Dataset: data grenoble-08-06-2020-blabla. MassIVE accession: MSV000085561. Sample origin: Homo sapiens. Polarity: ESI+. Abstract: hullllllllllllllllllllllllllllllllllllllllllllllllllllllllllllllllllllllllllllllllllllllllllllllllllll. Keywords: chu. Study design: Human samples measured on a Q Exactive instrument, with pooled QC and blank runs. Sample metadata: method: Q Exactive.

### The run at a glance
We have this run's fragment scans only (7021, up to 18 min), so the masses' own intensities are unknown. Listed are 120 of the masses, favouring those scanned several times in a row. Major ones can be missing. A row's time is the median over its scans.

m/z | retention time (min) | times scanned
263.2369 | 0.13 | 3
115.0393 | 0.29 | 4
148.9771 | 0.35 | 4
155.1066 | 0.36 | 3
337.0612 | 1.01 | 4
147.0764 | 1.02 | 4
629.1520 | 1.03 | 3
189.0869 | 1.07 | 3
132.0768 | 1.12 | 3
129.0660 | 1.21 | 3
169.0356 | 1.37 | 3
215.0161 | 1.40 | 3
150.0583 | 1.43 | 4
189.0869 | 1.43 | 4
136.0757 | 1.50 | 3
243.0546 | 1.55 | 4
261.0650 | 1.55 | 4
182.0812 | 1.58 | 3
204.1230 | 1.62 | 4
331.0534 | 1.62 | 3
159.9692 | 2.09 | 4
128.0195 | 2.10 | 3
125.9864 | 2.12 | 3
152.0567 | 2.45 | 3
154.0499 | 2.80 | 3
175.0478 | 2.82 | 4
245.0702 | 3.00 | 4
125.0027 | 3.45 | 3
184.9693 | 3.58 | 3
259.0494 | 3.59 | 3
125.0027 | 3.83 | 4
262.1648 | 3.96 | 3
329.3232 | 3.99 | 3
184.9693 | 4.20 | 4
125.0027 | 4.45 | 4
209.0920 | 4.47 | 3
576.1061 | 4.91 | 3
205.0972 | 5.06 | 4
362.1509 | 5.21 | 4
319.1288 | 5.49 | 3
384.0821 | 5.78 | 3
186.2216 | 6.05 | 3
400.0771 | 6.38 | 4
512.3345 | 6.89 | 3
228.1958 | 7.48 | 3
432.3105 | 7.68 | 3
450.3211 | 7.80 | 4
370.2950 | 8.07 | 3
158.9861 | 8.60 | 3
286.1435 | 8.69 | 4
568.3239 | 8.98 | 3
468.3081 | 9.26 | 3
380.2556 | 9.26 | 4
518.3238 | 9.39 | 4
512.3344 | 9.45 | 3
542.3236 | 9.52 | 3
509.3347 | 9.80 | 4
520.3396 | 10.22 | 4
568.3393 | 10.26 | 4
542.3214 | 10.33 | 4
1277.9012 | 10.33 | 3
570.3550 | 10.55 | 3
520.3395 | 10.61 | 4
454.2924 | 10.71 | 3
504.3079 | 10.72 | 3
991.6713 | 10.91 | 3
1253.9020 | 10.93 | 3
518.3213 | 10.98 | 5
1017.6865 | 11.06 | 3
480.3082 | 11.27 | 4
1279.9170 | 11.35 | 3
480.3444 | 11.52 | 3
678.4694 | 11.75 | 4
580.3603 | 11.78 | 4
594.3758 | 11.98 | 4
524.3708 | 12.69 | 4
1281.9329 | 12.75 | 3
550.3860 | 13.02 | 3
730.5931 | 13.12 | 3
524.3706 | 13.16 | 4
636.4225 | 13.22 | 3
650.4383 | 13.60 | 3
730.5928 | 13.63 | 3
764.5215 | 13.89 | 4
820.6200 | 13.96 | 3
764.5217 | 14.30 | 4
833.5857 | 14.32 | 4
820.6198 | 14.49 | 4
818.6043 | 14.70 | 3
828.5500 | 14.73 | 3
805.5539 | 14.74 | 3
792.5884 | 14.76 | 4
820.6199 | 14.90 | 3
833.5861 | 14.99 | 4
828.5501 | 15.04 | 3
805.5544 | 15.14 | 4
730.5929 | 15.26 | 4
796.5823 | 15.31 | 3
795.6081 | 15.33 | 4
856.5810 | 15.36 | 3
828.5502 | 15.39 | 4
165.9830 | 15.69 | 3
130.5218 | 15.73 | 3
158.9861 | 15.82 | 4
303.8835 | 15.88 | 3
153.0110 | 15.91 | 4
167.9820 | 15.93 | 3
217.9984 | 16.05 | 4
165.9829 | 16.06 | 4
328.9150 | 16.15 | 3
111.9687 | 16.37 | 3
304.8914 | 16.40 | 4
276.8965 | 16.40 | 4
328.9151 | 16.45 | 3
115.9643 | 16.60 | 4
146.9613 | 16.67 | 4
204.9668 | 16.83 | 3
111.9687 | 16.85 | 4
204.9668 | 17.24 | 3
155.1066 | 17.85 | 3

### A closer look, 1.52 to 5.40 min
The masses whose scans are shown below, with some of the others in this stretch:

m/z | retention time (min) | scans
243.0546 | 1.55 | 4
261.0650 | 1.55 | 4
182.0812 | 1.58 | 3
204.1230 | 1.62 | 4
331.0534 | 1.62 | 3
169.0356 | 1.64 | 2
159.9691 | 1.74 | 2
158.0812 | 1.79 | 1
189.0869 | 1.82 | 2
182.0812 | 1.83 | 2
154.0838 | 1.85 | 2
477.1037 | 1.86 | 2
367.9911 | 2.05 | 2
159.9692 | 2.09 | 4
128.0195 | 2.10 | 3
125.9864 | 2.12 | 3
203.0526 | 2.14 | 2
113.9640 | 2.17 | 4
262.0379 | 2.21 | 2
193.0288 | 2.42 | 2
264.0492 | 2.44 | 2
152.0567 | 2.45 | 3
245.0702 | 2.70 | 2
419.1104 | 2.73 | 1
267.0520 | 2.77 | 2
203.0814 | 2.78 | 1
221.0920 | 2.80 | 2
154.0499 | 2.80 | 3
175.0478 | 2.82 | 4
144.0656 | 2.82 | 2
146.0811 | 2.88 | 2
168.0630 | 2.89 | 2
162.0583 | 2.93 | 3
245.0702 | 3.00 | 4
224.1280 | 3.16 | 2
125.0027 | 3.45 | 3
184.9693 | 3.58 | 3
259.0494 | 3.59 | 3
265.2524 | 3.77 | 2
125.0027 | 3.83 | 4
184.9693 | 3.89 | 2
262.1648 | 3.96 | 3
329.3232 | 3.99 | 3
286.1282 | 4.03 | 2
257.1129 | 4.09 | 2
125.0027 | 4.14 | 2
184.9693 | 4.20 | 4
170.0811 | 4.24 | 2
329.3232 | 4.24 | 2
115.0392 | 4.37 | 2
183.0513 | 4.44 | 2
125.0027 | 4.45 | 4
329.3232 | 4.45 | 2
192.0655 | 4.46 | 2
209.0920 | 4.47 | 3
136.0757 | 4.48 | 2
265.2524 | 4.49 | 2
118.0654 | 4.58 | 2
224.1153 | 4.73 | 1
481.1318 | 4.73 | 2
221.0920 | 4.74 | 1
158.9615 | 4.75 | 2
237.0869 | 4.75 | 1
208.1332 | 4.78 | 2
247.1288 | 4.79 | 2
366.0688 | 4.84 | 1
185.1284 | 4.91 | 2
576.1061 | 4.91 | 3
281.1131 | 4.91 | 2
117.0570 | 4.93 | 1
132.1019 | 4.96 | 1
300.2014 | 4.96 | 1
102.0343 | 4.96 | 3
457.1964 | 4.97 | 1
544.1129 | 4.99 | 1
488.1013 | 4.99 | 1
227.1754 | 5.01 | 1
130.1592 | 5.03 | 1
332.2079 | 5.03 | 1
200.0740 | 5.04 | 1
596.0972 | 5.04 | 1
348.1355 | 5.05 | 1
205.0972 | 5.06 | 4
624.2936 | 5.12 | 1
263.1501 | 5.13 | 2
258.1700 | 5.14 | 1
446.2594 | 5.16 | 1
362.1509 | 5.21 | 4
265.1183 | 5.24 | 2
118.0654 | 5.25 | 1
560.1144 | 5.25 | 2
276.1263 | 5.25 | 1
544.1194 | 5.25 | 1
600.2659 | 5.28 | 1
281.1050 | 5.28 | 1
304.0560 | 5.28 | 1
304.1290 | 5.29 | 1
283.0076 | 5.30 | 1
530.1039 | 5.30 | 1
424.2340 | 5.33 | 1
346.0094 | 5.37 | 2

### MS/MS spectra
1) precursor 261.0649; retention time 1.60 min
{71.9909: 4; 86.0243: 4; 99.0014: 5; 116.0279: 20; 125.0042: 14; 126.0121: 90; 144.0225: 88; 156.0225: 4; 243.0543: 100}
Likely formula C8H12N4O4S ([M+H]+, ion C8H13N4O4S+). Estimated probability 0.77.
Candidates for C8H12N4O4S [M+H]+, with the chance of each: CON=C(C(=O)NCC(O)O)c1csc(N)n1, p=21%; other, p=79%
Peaks: m/z 71.9909 C2H2NS+; m/z 86.0243 C3H4NO2+; m/z 99.0014 C3H3N2S+; m/z 116.0279 C3H6N3S+; m/z 125.0042 C4H3N3S+•; m/z 126.0121 C4H4N3S+; m/z 144.0225 C4H6N3OS+; m/z 156.0225 C5H6N3OS+

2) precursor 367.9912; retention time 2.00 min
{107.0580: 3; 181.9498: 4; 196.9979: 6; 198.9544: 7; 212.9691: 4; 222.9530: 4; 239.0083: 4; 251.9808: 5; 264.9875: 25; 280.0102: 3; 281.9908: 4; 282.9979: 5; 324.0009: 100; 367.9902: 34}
Likely iron adduct ion: FeC9H14NO11+. Estimated probability 0.80.

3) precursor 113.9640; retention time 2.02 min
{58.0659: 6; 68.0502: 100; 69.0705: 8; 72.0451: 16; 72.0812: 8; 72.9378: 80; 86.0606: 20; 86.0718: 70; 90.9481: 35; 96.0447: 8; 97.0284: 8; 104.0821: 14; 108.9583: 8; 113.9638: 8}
Likely iron adduct ion: FeC2H4NO+. Estimated probability 0.97.

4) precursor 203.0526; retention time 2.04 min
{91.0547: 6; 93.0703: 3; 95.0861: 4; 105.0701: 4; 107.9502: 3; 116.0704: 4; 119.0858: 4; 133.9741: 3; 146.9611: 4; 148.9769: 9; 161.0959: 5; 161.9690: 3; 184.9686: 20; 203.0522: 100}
Likely calcium adduct ion: CaC6H15N2OS+. Estimated probability 0.54.

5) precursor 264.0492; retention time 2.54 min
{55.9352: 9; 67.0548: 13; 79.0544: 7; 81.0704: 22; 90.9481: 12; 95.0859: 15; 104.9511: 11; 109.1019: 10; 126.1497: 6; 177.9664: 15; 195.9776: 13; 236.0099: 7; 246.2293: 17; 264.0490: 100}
Fragments with one fitting formula: 81.0704 C6H9+, 79.0544 C6H7+, 67.0548 C5H7+.

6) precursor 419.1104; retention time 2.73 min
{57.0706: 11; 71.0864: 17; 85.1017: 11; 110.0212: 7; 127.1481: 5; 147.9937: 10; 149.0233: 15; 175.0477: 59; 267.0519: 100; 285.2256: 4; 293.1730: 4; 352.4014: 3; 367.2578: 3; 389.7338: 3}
Fragments with one fitting formula: 149.0233 C8H5O3+, 127.1481 C9H19+, 85.1017 C6H13+, 57.0706 C4H9+.

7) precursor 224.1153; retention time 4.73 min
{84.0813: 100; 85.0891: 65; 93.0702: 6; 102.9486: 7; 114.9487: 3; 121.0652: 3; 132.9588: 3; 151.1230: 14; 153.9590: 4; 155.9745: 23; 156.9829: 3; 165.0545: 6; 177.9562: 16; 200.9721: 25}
Fragments with one fitting formula: 151.1230 C9H15N2+, 93.0702 C7H9+, 84.0813 C5H10N+.

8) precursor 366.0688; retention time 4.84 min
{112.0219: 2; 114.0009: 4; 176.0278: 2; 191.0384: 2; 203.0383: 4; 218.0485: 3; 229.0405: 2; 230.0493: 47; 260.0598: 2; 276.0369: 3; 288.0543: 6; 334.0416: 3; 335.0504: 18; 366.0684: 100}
Tentative composition C14H16N5O3S2+. Another ion of the same compound would help confirm this. Estimated probability 0.66.
Peaks: m/z 112.0219 C5H6NS+; m/z 114.0009 C4H4NOS+; m/z 176.0278 C8H6N3S+; m/z 191.0384 C8H7N4S+; m/z 203.0383 C9H7N4S+; m/z 229.0405 C7H9N4O3S+; m/z 230.0493 C10H8N5S+; m/z 366.0684 C14H16N5O3S2+ (precursor)

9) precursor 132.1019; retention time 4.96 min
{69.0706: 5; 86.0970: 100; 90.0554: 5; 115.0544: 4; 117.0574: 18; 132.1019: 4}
Tentatively Isoleucine, CCC(C)C(N)C(=O)O or a related isomer (C6H13NO2, [M+H]+). Estimated probability 0.64. Class: Carboxylic acids and derivatives.
Peaks: m/z 69.0706 C5H9+; m/z 86.0970 C5H12N+; m/z 90.0554 C3H8NO2+; m/z 132.1019 C6H14NO2+ (precursor)

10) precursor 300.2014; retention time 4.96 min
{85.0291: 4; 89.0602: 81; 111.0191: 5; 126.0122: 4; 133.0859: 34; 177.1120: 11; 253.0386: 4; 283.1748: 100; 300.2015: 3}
Ion formula C12H30NO7+; adduct and structure open. Estimated probability 1.00.
Peaks: m/z 89.0602 C4H9O2+; m/z 133.0859 C6H13O3+; m/z 300.2015 C12H30NO7+ (precursor)

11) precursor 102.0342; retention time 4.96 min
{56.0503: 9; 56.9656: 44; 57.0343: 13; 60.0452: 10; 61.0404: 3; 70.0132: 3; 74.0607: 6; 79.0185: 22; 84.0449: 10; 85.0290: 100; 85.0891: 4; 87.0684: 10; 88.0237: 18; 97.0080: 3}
No annotation.

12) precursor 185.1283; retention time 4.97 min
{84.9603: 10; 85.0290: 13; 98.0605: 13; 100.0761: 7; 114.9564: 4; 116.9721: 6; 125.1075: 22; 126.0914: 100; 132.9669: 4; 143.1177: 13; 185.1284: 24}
[M+H]+ of C9H16N2O2; best candidate, uncertain: N-[3-(2-oxopyrrolidin-1-yl)propyl]acetamide, CC(=O)NCCCN1CCCC1=O. Estimated probability 0.64.
Candidates for C9H16N2O2 [M+H]+, with the chance of each: N-[3-(2-oxopyrrolidin-1-yl)propyl]acetamide, CC(=O)NCCCN1CCCC1=O, p=64%; other, p=36%
Peaks: m/z 85.0290 C4H5O2+; m/z 98.0605 C5H8NO+; m/z 100.0761 C5H10NO+; m/z 125.1075 C7H13N2+; m/z 126.0914 C7H12NO+; m/z 143.1177 C7H15N2O+; m/z 185.1284 C9H17N2O2+ (precursor)

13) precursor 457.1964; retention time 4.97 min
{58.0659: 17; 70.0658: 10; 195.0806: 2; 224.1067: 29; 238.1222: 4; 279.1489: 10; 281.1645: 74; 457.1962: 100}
Likely formula C24H28N2O7 ([M+H]+, ion C24H29N2O7+).

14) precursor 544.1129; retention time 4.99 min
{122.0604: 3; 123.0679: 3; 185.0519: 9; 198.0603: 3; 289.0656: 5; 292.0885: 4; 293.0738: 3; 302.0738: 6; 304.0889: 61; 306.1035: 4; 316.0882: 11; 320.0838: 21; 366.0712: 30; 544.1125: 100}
Fragments with one fitting formula: 122.0604 C7H8NO+.

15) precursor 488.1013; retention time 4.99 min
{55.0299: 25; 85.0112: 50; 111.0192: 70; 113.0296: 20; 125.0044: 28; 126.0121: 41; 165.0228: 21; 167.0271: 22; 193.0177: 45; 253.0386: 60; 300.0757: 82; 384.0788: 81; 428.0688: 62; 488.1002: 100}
Fragments with one fitting formula: 111.0192 C4H3N2O2+.

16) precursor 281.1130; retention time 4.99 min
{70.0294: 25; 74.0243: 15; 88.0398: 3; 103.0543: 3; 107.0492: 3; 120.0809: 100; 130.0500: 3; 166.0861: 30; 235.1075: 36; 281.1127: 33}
Likely Asp-Phe, NC(CC(=O)O)C(=O)NC(Cc1ccccc1)C(=O)O or a close isomer (C13H16N2O5, [M+H]+). Estimated probability 0.72.
Peaks: m/z 70.0294 C3H4NO+; m/z 74.0243 C2H4NO2+; m/z 120.0809 C8H10N+; m/z 166.0861 C9H12NO2+; m/z 235.1075 C12H15N2O3+; m/z 281.1127 C13H17N2O5+ (precursor)

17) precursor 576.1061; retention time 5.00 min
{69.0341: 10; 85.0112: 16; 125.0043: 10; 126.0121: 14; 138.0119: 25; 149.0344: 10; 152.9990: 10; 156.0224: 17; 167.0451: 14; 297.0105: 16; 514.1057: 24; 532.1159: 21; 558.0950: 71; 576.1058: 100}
Likely formula C20H25N5O11S2 ([M+H]+, ion C20H26N5O11S2+). This scan alone may not settle the call. Estimated probability 0.85.
Peaks: m/z 69.0341 C4H5O+; m/z 85.0112 C4H5S+; m/z 125.0043 C4H3N3S+•; m/z 126.0121 C4H4N3S+; m/z 138.0119 C5H4N3S+; m/z 149.0344 C7H5N2O2+; m/z 152.9990 C5H3N3OS+•; m/z 156.0224 C5H6N3OS+; m/z 167.0451 C7H7N2O3+; m/z 576.1058 C20H26N5O11S2+ (precursor)

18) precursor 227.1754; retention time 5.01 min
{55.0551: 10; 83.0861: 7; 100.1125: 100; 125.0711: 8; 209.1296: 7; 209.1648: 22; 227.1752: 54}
[M+H]+ of C12H22N2O2; best candidate, uncertain: 1,8-diazacyclotetradecane-2,7-dione, O=C1CCCCC(=O)NCCCCCCN1. Estimated probability 0.62.
Candidates for C12H22N2O2 [M+H]+, with the chance of each: 1,8-diazacyclotetradecane-2,7-dione, O=C1CCCCC(=O)NCCCCCCN1, p=62%; other, p=38%
Peaks: m/z 55.0551 C4H7+; m/z 83.0861 C6H11+; m/z 100.1125 C6H14N+; m/z 125.0711 C6H9N2O+; m/z 209.1648 C12H21N2O+; m/z 227.1752 C12H23N2O2+ (precursor)

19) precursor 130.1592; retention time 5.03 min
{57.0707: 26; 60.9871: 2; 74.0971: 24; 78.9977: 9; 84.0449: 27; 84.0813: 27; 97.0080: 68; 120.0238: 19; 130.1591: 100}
Tentative composition C8H20N+.

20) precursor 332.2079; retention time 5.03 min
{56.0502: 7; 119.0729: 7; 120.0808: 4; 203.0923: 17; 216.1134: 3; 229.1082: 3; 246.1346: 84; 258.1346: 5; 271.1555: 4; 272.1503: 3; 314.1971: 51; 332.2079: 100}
Ion formula C17H26N5O2+; adduct and structure open.

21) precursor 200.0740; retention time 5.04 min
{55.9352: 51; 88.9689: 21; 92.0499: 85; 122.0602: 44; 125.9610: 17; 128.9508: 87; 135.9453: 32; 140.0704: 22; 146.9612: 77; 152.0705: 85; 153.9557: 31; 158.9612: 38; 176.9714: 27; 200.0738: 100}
Tentative composition C9H14NO2S+. Some main peaks are unassigned, so the spectrum may be mixed.

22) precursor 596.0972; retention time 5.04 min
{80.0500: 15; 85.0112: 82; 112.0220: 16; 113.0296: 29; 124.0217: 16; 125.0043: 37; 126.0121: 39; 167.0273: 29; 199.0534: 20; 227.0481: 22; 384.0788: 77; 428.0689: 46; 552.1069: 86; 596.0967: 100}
Fragments with one fitting formula: 80.0500 C5H6N+.

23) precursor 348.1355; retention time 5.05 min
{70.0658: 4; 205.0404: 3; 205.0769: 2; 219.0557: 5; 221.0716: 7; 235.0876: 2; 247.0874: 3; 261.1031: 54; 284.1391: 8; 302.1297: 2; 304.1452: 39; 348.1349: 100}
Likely Ofloxacin impurity e, CC1COc2c(N3CCNCC3)c(F)cc3c(=O)c(C(=O)O)cn1c23 (C17H18FN3O4, [M+H]+). Estimated probability 0.76.
Candidates for C17H18FN3O4 [M+H]+, with the chance of each: Ofloxacin impurity e, CC1COc2c(N3CCNCC3)c(F)cc3c(=O)c(C(=O)O)cn1c23, p=76%; other, p=24%
Peaks: m/z 70.0658 C4H8N+; m/z 221.0716 C14H9N2O+; m/z 247.0874 C16H11N2O+; m/z 261.1031 C17H13N2O+; m/z 348.1349 C17H19FN3O4+ (precursor)

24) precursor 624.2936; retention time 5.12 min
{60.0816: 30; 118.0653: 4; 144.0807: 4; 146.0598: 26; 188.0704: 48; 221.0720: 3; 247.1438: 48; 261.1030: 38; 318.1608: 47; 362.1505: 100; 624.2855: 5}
Unknown.

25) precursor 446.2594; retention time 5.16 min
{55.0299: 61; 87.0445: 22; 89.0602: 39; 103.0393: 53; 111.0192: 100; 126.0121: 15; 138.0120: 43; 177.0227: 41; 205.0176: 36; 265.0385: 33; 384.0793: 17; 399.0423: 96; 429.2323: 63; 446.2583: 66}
Fragments with one fitting formula: 111.0192 C4H3N2O2+, 103.0393 C4H7O3+, 89.0602 C4H9O2+, 87.0445 C4H7O2+.

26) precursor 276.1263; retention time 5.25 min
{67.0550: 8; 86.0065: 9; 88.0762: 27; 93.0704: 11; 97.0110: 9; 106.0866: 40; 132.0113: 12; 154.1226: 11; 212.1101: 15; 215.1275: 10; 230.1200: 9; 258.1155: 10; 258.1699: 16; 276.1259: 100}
[M+H]+ of C12H21NO4S; best candidate, uncertain: 2-(7-carboxyheptyl)-1,3-thiazolidine-4-carboxylic acid, O=C(O)CCCCCCCC1NC(C(=O)O)CS1. Estimated probability 0.66.
Candidates for C12H21NO4S [M+H]+, with the chance of each: 2-(7-carboxyheptyl)-1,3-thiazolidine-4-carboxylic acid, O=C(O)CCCCCCCC1NC(C(=O)O)CS1, p=66%; other, p=34%
Peaks: m/z 67.0550 C5H7+; m/z 86.0065 C3H4NS+; m/z 88.0762 C4H10NO+; m/z 93.0704 C7H9+; m/z 97.0110 C5H5S+; m/z 106.0866 C4H12NO2+; m/z 132.0113 C4H6NO2S+; m/z 154.1226 C9H16NO+; m/z 212.1101 C11H18NOS+; m/z 215.1275 C11H19O4+; m/z 276.1259 C12H22NO4S+ (precursor)

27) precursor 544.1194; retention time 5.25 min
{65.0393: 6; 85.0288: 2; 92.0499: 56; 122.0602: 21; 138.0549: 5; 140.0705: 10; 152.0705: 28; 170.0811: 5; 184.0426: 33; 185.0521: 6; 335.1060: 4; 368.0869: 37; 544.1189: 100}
Fragments with one fitting formula: 138.0549 C7H8NO2+, 122.0602 C7H8NO+, 92.0499 C6H6N+, 65.0393 C5H5+.

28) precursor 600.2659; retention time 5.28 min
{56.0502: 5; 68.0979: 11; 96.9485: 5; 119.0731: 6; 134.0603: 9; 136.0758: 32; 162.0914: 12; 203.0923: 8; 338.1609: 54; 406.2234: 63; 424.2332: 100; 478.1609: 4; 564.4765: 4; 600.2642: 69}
Fragments with one fitting formula: 162.0914 C10H12NO+, 136.0758 C8H10NO+. Tentative formulas, best first: C28H42NO13+ 0.19.

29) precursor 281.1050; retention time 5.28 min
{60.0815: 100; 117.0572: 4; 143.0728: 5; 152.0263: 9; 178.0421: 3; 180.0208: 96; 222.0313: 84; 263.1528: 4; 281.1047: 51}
Likely formula C14H18ClN2O2 ([M]+, ion C14H18ClN2O2+). Estimated probability 0.84.
Candidates for C14H18ClN2O2 [M]+, with the chance of each: C[N+](C)(C)C(Cc1c[nH]c2ccc(Cl)cc12)C(=O)O (in silico), p=7%; C[N+](C)(C)C(Cc1c[nH]c2c(Cl)cccc12)C(=O)O (in silico), p=5%; other, p=88%
Peaks: m/z 60.0815 C3H10N+; m/z 152.0263 C8H7ClN+; m/z 180.0208 C9H7ClNO+; m/z 222.0313 C11H9ClNO2+; m/z 281.1047 C14H18ClN2O2+ (precursor)

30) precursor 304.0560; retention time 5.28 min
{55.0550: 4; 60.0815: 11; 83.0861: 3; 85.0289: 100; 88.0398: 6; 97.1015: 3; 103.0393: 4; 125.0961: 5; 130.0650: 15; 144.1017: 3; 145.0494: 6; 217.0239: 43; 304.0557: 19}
Fragments with one fitting formula: 130.0650 C9H8N+, 88.0398 C3H6NO2+, 85.0289 C4H5O2+.

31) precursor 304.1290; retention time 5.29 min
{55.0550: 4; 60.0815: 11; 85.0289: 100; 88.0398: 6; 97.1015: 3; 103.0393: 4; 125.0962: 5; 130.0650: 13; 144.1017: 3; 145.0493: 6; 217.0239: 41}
[M+H]+ of C15H17N3O4; best candidate, uncertain: indol-3-ylacetylglutamine, NC(=O)CCC(NC(=O)Cc1c[nH]c2ccccc12)C(=O)O. Estimated probability 0.57.
Candidates for C15H17N3O4 [M+H]+, with the chance of each: indol-3-ylacetylglutamine, NC(=O)CCC(NC(=O)Cc1c[nH]c2ccccc12)C(=O)O, p=57%; other, p=43%
Peaks: m/z 60.0815 C3H10N+; m/z 85.0289 C4H5O2+; m/z 88.0398 C3H6NO2+; m/z 125.0962 C8H13O+; m/z 130.0650 C9H8N+; m/z 145.0493 C6H9O4+

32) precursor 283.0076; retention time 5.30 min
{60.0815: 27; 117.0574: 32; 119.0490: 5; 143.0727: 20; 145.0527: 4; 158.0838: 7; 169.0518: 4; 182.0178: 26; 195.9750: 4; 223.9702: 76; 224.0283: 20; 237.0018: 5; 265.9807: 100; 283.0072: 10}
Likely formula C11H11BrN2O2 ([M+H]+, ion C11H12BrN2O2+).

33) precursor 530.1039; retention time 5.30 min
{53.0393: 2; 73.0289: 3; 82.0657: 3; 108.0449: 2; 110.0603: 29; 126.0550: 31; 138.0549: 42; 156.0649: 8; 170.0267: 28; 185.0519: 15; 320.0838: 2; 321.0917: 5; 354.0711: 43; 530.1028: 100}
Fragments with one fitting formula: 138.0549 C7H8NO2+, 126.0550 C6H8NO2+, 110.0603 C6H8NO+, 82.0657 C5H8N+, 73.0289 C3H5O2+.

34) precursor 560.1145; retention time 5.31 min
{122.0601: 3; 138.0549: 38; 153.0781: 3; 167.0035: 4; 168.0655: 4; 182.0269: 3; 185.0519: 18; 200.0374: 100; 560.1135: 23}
Tentative composition C22H24F2N3O10S+. Estimated probability 0.75.
Peaks: m/z 138.0549 C7H8NO2+; m/z 560.1135 C22H24F2N3O10S+ (precursor)

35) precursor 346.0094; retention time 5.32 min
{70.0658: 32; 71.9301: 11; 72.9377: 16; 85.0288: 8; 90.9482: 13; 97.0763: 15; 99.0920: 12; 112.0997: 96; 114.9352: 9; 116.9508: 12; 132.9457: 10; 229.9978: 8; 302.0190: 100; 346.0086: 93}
Likely iron adduct ion: FeC10H14N2O8+. Estimated probability 0.67.

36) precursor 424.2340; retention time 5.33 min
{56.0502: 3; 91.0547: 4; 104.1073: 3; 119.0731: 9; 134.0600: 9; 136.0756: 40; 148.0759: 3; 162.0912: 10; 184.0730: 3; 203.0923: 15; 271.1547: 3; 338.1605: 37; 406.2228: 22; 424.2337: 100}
Likely formula C23H29N5O3 ([M+H]+, ion C23H30N5O3+).

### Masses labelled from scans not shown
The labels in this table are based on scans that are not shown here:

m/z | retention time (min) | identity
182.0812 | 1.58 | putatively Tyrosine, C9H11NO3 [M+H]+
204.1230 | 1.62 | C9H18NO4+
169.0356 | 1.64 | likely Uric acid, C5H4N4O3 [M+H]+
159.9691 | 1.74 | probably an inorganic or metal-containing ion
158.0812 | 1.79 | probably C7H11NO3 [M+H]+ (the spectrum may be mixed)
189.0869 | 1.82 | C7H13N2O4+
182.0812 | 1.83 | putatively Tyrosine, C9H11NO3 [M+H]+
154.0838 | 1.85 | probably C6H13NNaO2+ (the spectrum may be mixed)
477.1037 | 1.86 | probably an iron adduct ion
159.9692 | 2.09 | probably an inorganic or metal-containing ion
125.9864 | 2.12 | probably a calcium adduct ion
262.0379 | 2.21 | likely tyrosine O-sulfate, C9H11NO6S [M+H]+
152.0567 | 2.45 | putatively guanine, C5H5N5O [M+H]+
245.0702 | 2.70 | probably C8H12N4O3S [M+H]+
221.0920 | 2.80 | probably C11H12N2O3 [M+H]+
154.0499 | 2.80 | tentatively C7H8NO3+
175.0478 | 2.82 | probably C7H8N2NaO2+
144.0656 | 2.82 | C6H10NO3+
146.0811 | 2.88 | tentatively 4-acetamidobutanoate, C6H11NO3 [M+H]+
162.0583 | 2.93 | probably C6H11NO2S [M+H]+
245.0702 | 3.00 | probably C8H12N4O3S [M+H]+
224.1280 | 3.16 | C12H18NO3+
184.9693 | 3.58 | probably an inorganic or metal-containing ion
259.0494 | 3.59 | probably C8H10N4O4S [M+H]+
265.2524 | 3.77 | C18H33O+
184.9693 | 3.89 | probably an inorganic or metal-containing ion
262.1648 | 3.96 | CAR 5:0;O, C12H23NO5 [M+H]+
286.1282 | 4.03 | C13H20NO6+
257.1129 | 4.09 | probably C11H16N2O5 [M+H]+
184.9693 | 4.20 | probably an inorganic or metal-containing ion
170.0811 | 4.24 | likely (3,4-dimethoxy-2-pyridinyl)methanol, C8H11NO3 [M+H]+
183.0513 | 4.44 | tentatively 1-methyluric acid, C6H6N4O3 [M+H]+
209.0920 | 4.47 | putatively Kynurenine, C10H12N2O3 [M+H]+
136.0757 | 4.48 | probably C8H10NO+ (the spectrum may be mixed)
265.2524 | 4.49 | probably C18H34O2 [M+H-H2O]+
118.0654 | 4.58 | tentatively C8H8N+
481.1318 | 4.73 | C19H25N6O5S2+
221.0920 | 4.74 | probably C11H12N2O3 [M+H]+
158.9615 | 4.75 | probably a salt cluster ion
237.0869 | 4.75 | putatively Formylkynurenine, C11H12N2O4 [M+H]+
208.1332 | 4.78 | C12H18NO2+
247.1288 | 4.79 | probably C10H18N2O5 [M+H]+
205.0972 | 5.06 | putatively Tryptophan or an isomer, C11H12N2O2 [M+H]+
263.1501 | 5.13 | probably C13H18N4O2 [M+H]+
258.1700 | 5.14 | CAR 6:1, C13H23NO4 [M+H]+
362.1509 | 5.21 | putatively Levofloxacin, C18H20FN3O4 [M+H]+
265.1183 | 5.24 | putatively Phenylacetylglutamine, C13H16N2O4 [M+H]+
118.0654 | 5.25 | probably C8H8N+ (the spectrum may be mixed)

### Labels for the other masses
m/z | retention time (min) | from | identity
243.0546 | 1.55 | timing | probably [M+H-H2O]+ of the molecule that gives 261.0650 (C8H12N4O4S)
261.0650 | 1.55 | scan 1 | probably C8H12N4O4S [M+H]+
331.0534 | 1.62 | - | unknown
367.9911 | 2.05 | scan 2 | probably an iron adduct ion
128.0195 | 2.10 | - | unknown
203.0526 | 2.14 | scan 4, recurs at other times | probably a calcium adduct ion (perhaps background, or a peak's tail)
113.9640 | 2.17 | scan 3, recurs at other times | probably an iron adduct ion (perhaps background, or a peak's tail)
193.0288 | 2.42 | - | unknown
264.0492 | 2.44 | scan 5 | unknown
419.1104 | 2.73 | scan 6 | unknown
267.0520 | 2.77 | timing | probably [M+Na]+ of the molecule that gives 245.0702 (C8H12N4O3S)
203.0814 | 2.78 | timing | probably [M+H-H2O]+ of the molecule that gives 221.0920 (C11H12N2O3)
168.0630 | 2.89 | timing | probably [M+Na]+ of the molecule that gives 146.0811 (tentatively 4-acetamidobutanoate)
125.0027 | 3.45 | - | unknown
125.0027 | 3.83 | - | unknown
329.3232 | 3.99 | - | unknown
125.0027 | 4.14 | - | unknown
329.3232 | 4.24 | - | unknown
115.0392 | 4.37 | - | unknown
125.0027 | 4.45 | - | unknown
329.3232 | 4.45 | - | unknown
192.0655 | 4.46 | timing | probably [M+H-NH3]+ of the molecule that gives 209.0920 (putatively Kynurenine)
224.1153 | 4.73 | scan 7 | unknown
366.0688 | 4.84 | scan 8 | tentatively C14H16N5O3S2+
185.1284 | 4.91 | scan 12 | tentatively N-[3-(2-oxopyrrolidin-1-yl)propyl]acetamide, C9H16N2O2 [M+H]+
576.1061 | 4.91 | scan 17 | probably C20H25N5O11S2 [M+H]+
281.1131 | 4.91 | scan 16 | likely Asp-Phe or an isomer, C13H16N2O5 [M+H]+
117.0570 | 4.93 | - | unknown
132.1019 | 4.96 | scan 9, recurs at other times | tentatively Isoleucine or an isomer, C6H13NO2 [M+H]+ (perhaps background, or a peak's tail)
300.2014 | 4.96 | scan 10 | C12H30NO7+
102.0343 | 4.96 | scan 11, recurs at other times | unknown (perhaps background, or a peak's tail)
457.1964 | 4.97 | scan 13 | probably C24H28N2O7 [M+H]+
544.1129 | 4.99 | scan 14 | unknown
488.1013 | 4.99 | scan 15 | unknown
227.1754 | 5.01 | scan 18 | tentatively 1,8-diazacyclotetradecane-2,7-dione, C12H22N2O2 [M+H]+, usually a lab contaminant
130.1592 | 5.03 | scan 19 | tentatively C8H20N+
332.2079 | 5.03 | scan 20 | probably C17H26N5O2+
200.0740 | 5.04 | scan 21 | tentatively C9H14NO2S+ (the spectrum may be mixed)
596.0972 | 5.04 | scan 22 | unknown
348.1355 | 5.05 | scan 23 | likely Ofloxacin impurity e, C17H18FN3O4 [M+H]+
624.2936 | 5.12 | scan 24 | unknown
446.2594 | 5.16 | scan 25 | unknown
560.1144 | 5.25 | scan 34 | tentatively C22H24F2N3O10S+
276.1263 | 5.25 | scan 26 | tentatively 2-(7-carboxyheptyl)-1,3-thiazolidine-4-carboxylic acid, C12H21NO4S [M+H]+
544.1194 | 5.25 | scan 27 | unknown
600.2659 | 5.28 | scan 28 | unknown
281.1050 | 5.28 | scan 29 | probably C14H18ClN2O2 [M]+
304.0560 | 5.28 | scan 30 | unknown
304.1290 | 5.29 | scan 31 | tentatively indol-3-ylacetylglutamine, C15H17N3O4 [M+H]+
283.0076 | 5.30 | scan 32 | probably C11H11BrN2O2 [M+H]+
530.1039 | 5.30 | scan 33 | unknown
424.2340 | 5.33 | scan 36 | probably C23H29N5O3 [M+H]+
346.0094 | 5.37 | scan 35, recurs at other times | probably an iron adduct ion (perhaps background, or a peak's tail)

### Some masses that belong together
- At 1.55 min, 2 masses probably come from one molecule, C8H12N4O4S: 261.0650 [M+H]+ and 243.0546 [M+H-H2O]+.
- At 2.70 min, 2 masses probably come from one molecule, C8H12N4O3S: 245.0702 [M+H]+ and 267.0520 [M+Na]+.
- At 2.80 min, 2 masses probably come from one molecule, C11H12N2O3: 221.0920 [M+H]+ and 203.0814 [M+H-H2O]+.
- At 2.88 min, 2 masses probably come from one molecule, tentatively 4-acetamidobutanoate (C6H11NO3): 146.0811 [M+H]+ and 168.0630 [M+Na]+.
- At 4.47 min, 2 masses probably come from one molecule, putatively Kynurenine (C10H12N2O3): 209.0920 [M+H]+ and 192.0655 [M+H-NH3]+.